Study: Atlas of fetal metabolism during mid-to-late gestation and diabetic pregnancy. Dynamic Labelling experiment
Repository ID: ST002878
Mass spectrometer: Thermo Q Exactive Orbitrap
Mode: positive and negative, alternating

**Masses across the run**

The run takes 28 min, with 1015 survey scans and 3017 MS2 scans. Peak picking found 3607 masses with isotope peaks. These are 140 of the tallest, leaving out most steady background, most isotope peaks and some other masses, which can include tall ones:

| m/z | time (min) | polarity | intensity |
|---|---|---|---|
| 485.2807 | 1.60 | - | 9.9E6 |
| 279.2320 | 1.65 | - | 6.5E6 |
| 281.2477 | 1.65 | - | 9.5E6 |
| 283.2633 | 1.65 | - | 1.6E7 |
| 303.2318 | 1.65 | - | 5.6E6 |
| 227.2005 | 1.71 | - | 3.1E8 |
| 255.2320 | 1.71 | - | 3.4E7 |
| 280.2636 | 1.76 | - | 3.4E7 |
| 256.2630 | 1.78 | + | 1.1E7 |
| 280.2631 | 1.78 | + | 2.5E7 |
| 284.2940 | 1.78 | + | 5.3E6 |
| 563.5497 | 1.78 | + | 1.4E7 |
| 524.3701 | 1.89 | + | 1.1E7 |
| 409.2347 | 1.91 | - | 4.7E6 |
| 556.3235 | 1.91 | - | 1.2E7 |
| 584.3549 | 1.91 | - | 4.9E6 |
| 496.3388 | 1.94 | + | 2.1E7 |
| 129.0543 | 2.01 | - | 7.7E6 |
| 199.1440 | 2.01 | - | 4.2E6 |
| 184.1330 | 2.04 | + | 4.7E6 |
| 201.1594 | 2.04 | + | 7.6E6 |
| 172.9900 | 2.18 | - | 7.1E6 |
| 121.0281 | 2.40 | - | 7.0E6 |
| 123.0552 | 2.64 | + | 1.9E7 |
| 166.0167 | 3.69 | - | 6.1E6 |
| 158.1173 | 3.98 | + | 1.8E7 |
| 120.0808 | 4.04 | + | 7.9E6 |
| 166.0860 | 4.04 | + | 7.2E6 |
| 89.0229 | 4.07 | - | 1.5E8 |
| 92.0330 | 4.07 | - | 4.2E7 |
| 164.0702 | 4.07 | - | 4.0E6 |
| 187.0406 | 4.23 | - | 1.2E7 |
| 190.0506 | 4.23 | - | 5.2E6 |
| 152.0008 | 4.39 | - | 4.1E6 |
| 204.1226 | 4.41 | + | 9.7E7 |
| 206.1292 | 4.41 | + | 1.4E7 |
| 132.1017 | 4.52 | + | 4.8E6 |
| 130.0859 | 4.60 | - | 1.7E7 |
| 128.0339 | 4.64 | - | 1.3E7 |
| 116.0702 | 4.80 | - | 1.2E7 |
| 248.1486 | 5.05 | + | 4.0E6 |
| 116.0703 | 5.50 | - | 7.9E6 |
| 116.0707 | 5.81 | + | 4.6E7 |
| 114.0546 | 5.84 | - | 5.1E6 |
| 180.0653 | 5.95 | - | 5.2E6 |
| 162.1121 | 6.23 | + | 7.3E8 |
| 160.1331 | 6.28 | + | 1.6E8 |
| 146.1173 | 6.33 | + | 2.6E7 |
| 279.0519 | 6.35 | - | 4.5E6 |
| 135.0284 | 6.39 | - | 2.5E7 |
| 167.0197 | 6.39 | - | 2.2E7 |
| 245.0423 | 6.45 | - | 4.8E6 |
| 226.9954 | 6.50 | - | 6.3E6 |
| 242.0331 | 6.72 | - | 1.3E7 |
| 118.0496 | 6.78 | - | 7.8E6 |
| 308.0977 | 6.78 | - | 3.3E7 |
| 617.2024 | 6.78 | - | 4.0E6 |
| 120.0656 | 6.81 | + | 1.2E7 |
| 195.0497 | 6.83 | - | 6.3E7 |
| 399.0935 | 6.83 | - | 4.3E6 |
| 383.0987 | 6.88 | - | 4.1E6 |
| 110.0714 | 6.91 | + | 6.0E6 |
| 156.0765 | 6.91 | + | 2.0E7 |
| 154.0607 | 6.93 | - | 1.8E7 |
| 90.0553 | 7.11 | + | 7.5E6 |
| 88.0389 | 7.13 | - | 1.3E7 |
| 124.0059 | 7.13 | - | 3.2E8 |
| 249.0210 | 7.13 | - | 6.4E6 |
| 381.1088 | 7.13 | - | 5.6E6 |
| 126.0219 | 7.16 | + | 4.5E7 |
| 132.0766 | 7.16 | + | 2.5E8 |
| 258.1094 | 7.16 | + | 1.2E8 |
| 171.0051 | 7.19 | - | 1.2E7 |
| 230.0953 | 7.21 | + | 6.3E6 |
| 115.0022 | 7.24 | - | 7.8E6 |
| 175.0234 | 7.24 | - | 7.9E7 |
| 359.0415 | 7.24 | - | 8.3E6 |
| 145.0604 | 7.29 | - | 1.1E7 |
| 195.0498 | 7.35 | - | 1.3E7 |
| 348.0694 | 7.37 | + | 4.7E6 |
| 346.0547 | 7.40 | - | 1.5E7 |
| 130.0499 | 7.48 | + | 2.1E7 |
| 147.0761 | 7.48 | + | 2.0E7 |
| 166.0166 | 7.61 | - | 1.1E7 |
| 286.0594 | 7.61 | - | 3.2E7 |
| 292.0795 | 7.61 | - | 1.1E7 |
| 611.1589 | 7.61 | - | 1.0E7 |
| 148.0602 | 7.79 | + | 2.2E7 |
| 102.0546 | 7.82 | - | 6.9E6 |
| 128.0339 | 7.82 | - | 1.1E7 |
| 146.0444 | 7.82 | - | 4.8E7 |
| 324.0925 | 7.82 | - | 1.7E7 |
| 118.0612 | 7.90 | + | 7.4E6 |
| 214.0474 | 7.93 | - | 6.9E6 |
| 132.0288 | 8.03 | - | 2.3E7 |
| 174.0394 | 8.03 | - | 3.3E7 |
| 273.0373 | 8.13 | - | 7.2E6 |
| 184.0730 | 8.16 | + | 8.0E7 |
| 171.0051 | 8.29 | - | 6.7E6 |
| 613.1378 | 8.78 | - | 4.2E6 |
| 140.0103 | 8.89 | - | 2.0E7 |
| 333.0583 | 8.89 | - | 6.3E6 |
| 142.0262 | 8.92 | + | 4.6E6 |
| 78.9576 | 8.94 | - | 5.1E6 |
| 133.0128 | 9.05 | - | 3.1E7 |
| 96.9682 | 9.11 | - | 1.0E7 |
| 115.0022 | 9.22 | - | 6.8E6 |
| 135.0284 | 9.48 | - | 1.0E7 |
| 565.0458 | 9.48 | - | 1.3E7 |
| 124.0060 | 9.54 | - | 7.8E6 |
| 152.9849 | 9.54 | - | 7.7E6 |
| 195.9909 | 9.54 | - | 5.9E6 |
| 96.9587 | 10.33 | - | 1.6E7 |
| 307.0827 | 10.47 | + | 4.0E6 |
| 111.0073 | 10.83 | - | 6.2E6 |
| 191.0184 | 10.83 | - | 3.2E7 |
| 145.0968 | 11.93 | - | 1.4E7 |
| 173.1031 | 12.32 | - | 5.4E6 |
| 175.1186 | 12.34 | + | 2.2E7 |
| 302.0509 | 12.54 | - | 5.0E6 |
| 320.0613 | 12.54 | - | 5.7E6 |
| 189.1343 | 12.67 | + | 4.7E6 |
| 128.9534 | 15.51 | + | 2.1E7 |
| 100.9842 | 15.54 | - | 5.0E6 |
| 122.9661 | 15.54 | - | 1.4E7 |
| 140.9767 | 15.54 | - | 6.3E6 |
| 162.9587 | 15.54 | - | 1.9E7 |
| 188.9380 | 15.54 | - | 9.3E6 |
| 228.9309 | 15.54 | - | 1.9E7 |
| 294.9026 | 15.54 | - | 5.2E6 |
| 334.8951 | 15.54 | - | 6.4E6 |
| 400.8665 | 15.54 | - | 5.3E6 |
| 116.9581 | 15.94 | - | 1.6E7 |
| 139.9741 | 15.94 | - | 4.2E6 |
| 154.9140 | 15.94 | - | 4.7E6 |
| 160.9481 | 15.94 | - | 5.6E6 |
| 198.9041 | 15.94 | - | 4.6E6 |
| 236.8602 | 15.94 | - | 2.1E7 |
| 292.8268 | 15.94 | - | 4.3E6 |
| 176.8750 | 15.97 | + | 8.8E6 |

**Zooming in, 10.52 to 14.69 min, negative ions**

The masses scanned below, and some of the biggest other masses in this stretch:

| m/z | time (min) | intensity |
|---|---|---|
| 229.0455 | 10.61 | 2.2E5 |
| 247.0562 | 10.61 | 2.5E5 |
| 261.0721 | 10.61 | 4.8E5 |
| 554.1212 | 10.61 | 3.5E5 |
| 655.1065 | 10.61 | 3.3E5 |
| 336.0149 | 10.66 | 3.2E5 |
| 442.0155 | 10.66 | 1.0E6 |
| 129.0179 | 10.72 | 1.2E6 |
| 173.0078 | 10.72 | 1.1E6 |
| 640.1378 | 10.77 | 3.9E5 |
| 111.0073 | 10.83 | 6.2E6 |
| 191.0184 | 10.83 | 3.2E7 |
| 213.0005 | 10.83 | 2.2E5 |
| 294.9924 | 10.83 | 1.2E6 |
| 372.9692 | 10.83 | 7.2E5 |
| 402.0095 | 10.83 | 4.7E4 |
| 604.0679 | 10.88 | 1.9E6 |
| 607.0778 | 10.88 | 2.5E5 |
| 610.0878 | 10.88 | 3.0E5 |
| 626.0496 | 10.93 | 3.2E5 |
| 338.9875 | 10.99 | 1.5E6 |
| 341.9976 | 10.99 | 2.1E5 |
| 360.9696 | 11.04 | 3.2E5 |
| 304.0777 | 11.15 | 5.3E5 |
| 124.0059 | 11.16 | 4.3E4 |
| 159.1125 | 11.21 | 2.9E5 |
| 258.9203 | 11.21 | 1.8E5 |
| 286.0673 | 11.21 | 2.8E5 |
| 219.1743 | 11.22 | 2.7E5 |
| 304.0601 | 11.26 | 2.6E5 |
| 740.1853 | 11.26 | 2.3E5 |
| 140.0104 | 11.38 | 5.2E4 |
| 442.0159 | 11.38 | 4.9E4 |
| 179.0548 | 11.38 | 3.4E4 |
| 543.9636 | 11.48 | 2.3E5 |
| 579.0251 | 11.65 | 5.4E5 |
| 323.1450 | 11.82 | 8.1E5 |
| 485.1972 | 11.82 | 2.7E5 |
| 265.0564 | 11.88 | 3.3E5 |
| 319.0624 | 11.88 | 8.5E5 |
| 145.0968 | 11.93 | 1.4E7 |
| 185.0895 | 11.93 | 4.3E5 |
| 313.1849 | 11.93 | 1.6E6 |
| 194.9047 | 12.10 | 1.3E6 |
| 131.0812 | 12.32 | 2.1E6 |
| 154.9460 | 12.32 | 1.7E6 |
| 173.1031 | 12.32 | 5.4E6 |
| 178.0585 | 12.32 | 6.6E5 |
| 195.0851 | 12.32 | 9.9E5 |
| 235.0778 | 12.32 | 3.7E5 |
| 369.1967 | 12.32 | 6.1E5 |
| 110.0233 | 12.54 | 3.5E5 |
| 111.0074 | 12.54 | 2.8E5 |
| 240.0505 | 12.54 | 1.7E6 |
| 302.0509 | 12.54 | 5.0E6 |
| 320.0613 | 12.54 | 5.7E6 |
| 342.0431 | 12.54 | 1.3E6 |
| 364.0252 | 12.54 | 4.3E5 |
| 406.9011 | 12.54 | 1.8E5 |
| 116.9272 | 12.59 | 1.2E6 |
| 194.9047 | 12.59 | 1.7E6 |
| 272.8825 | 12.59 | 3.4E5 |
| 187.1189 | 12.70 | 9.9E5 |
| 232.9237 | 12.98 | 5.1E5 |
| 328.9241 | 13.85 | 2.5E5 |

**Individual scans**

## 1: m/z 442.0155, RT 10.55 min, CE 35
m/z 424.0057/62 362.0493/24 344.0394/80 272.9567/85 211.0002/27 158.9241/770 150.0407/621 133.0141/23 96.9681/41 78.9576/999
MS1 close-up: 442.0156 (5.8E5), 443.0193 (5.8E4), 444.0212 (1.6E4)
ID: [M-H]- of C10H15N5O11P2, probably Guanosine diphosphate, Nc1nc(=O)c2ncn(C3OC(COP(=O)(O)OP(=O)(O)O)C(O)C3O)c2[nH]1.

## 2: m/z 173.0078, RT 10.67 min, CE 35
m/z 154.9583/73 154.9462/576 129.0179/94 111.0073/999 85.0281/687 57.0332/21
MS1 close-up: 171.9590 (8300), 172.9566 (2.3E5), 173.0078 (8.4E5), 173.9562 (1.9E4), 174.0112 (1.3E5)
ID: Best ion formula, uncertain: C6H5O6-. This scan alone may not settle the call.

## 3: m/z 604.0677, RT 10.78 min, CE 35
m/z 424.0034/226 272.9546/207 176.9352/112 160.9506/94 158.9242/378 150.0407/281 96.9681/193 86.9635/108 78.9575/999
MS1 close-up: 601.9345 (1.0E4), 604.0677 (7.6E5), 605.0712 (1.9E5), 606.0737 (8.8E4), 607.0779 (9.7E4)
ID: The ion is C16H24N5O16P2-. This scan alone may not settle the call. Much of the strong signal is not assigned to this ion.

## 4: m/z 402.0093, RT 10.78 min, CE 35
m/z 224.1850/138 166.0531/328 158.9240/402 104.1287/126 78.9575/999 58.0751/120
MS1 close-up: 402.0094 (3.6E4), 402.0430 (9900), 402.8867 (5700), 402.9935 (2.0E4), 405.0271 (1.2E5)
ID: [M-H]- of C9H15N3O11P2, probably Cytidine 5'-diphosphate, N=c1ccn(C2OC(COP(=O)(O)OP(=O)(O)O)C(O)C2O)c(O)n1. Much of the strong signal is not assigned to this ion.

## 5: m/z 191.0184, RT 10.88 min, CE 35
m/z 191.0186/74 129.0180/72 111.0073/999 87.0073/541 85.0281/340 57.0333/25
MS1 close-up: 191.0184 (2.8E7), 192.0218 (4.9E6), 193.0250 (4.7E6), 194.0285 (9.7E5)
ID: The ion is C6H7O7-. This scan alone may not settle the call.

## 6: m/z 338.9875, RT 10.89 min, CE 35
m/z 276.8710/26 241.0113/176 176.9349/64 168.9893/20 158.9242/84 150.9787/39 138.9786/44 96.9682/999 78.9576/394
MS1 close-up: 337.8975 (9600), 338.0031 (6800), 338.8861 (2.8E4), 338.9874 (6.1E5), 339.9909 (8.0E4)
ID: Best ion formula, uncertain: C6H13O12P2-. This spectrum alone may not be enough to confirm it.

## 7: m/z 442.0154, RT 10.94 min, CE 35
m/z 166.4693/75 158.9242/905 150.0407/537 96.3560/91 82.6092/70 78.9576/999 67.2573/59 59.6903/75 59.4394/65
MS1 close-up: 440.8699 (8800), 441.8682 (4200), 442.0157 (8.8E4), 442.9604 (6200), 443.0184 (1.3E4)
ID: [M-H]- of C10H15N5O11P2, probably Guanosine diphosphate, Nc1nc(=O)c2ncn(C3OC(COP(=O)(O)OP(=O)(O)O)C(O)C3O)c2[nH]1.

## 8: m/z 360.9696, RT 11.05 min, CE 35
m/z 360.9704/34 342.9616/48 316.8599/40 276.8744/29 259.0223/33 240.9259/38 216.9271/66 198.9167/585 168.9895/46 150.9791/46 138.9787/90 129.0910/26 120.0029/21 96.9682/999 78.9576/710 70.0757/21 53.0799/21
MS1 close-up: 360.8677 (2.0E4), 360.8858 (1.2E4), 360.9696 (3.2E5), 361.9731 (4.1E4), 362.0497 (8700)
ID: Reads as inorganic or metal-containing ion.

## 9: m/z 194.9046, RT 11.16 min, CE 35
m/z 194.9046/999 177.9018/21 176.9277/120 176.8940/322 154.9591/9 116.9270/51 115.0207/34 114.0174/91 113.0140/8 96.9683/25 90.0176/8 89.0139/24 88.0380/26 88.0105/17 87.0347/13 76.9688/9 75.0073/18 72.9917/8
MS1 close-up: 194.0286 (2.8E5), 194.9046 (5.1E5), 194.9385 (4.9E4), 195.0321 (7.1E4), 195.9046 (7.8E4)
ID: Reads as inorganic or metal-containing ion.

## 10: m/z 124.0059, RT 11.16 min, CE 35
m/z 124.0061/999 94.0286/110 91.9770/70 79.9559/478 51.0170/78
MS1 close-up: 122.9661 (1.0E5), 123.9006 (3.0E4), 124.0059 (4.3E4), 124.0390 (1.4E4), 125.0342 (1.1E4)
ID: Reads as inorganic or metal-containing ion. The spectrum may be mixed.

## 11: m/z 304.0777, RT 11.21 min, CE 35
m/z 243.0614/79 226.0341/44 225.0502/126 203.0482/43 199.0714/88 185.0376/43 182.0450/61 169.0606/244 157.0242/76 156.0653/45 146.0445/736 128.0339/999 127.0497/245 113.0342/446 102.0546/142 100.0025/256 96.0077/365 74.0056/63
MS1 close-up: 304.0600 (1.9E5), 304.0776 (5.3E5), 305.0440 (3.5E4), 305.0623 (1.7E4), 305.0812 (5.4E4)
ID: Likely formula C10H15N3O8 ([M-H]-, ion C10H14N3O8-).

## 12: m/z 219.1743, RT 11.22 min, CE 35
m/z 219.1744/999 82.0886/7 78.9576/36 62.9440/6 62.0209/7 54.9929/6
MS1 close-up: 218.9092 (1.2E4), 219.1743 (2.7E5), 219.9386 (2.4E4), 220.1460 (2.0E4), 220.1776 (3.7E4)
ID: Best ion formula, uncertain: C15H23O-.

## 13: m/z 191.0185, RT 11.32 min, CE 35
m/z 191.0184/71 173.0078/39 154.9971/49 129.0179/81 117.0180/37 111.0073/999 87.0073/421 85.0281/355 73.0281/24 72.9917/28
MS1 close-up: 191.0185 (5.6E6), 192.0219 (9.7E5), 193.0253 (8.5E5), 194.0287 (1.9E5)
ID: Best ion formula, uncertain: C6H7O7-. This spectrum alone may not be enough to confirm it.

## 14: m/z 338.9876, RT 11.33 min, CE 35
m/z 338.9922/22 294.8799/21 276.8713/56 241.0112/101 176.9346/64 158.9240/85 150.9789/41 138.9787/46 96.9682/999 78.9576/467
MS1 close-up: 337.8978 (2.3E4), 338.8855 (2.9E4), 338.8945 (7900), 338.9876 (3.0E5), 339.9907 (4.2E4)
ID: Best ion formula, uncertain: C6H13O12P2-. This spectrum alone may not be enough to confirm it.

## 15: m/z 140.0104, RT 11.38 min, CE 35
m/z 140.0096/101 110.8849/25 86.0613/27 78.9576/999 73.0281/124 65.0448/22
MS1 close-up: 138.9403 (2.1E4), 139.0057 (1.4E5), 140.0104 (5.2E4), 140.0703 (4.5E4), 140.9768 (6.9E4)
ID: Reads as inorganic or metal-containing ion. The spectrum may be mixed.

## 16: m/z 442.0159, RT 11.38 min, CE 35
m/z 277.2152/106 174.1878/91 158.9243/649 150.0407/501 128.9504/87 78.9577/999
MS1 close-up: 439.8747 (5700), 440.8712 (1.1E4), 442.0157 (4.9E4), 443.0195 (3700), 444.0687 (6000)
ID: [M-H]- of C10H15N5O11P2, probably Guanosine diphosphate, Nc1nc(=O)c2ncn(C3OC(COP(=O)(O)OP(=O)(O)O)C(O)C3O)c2[nH]1.

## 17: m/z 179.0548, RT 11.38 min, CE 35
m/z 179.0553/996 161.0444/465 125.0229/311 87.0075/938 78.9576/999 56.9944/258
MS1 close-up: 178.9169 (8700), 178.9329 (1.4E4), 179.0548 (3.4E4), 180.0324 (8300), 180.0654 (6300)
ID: Best ion formula, uncertain: C6H11O6-. The spectrum may be mixed.

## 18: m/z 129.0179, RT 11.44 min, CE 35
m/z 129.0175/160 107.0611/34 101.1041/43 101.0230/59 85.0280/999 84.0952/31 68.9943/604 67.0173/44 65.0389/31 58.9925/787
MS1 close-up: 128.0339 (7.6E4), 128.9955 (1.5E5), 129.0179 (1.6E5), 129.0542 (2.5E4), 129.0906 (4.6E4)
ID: Best ion formula, uncertain: C5H5O4-. The spectrum may be mixed.

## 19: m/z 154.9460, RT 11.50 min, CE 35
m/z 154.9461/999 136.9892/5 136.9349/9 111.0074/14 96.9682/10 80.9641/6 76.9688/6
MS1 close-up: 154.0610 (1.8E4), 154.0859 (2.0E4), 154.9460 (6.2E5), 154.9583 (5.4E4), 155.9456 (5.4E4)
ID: Reads as inorganic or metal-containing ion.

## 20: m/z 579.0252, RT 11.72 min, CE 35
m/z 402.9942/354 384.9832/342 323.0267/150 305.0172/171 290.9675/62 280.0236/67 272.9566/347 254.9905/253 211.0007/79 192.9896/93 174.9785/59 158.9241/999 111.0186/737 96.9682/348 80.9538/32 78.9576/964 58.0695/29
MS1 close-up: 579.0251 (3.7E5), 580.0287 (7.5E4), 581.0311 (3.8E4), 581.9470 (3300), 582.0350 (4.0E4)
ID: Likely Uridine 5'-diphosphoglucuronic acid, O=C(O)C1OC(OP(=O)(O)OP(=O)(O)OCC2OC(n3ccc(=O)[nH]c3=O)C(O)C2O)C(O)C(O)C1O or a close isomer (C15H22N2O18P2, [M-H]-).

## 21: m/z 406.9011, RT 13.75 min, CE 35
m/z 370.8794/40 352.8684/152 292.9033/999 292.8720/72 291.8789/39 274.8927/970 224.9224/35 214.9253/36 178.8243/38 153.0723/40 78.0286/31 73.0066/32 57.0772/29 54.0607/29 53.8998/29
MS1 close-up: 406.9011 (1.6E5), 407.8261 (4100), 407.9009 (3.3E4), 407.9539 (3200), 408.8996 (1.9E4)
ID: Reads as inorganic or metal-containing ion.

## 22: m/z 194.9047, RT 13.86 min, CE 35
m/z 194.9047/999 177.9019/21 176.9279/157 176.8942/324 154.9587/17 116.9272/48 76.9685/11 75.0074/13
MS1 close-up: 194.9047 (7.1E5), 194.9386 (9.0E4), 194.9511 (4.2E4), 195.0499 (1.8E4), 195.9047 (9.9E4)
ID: Reads as inorganic or metal-containing ion.

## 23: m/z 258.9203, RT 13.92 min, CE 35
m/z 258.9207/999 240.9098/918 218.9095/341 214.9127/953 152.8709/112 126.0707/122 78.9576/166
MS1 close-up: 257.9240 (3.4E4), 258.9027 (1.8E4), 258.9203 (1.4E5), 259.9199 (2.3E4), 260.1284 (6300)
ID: Reads as inorganic or metal-containing ion.

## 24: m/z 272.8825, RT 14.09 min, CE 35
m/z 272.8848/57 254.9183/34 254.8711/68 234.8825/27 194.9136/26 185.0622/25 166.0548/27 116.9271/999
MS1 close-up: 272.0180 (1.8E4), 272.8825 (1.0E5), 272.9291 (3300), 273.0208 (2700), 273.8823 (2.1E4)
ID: Reads as inorganic or metal-containing ion. This scan alone may not settle the call.

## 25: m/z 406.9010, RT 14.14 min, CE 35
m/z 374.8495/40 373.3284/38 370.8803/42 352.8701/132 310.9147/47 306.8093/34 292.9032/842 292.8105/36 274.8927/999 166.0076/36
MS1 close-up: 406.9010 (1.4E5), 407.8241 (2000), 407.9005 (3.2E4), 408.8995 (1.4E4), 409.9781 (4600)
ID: Reads as inorganic or metal-containing ion.

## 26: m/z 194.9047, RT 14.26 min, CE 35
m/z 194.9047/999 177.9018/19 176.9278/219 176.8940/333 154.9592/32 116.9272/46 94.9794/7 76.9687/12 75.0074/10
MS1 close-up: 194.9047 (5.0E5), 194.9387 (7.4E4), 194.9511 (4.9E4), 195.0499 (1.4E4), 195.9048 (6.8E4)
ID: Reads as inorganic or metal-containing ion.

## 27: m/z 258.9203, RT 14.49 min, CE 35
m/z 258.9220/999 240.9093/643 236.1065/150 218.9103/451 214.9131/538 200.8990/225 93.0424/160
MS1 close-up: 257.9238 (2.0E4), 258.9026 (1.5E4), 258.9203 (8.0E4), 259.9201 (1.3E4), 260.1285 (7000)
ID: Reads as inorganic or metal-containing ion.

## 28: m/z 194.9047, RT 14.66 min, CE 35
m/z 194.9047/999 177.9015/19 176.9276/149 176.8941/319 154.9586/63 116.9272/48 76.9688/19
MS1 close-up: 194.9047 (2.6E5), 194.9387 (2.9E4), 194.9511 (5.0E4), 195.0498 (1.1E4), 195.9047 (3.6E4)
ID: Reads as inorganic or metal-containing ion.

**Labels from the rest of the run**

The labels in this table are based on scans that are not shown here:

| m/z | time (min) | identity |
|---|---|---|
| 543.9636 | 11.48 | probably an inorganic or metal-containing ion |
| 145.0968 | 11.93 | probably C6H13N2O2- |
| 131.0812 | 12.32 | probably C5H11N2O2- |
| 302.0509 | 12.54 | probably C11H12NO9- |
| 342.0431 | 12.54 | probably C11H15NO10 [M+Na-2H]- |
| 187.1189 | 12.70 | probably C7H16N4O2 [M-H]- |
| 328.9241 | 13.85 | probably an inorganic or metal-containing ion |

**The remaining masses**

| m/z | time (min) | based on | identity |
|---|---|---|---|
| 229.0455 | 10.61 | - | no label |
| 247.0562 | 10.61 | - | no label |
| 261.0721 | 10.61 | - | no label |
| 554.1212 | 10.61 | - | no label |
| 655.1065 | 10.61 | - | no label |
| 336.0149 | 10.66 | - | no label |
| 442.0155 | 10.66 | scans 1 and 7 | likely Guanosine diphosphate, C10H15N5O11P2 [M-H]- |
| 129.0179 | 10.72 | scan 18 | tentatively C5H5O4- (the spectrum may be mixed) |
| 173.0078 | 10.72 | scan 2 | tentatively C6H5O6- |
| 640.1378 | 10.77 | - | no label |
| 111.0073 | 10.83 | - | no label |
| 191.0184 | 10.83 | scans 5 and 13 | probably C6H7O7- |
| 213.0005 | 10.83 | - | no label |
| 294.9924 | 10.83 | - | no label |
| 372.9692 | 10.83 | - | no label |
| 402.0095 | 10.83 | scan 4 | likely Cytidine 5'-diphosphate, C9H15N3O11P2 [M-H]- (the spectrum may be mixed) |
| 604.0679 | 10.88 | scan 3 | probably C16H24N5O16P2- (the spectrum may be mixed) |
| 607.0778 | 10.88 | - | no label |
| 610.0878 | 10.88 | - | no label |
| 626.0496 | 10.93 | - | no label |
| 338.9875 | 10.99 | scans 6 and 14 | tentatively C6H13O12P2- |
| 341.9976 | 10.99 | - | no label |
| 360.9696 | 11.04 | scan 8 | probably an inorganic or metal-containing ion |
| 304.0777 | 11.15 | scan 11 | probably C10H15N3O8 [M-H]- |
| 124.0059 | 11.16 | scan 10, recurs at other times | probably an inorganic or metal-containing ion (perhaps background, or a peak's tail) |
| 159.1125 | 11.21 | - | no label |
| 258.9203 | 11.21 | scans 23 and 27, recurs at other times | probably an inorganic or metal-containing ion (perhaps background, or a peak's tail) |
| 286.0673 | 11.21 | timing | probably [M-H-H2O]- of the molecule that gives 304.0777 (C10H15N3O8) |
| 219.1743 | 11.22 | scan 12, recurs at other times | tentatively C15H23O- (perhaps background, or a peak's tail) |
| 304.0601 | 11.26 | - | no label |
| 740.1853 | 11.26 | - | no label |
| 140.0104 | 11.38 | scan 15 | probably an inorganic or metal-containing ion |
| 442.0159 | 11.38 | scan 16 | likely Guanosine diphosphate, C10H15N5O11P2 [M-H]- |
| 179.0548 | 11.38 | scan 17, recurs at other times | tentatively C6H11O6- (the spectrum may be mixed) (perhaps background, or a peak's tail) |
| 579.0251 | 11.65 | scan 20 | likely Uridine 5'-diphosphoglucuronic acid or an isomer, C15H22N2O18P2 [M-H]- |
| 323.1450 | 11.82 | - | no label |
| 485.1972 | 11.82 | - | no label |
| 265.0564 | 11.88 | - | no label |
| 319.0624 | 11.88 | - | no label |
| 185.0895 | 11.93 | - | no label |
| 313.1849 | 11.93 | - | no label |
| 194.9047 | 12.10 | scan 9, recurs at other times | probably an inorganic or metal-containing ion (perhaps background, or a peak's tail) |
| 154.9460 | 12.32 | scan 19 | probably an inorganic or metal-containing ion |
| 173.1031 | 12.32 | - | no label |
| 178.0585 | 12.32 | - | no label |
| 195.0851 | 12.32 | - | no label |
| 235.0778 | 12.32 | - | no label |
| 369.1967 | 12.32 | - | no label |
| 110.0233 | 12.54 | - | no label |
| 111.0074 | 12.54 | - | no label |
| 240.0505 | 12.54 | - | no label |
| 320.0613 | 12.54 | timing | probably [M-H]- of the molecule that gives 342.0431 (C11H15NO10) |
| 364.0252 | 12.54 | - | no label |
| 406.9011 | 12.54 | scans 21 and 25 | probably an inorganic or metal-containing ion |
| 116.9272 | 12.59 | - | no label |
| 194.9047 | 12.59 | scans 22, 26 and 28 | probably an inorganic or metal-containing ion |
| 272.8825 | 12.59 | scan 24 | probably an inorganic or metal-containing ion |
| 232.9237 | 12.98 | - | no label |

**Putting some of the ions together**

- At 11.15 min, 2 masses probably come from one molecule, C10H15N3O8: 304.0777 [M-H]- and 286.0673 [M-H-H2O]-.
- At 12.54 min, 2 masses probably come from one molecule, C11H15NO10: 342.0431 [M+Na-2H]- and 320.0613 [M-H]-.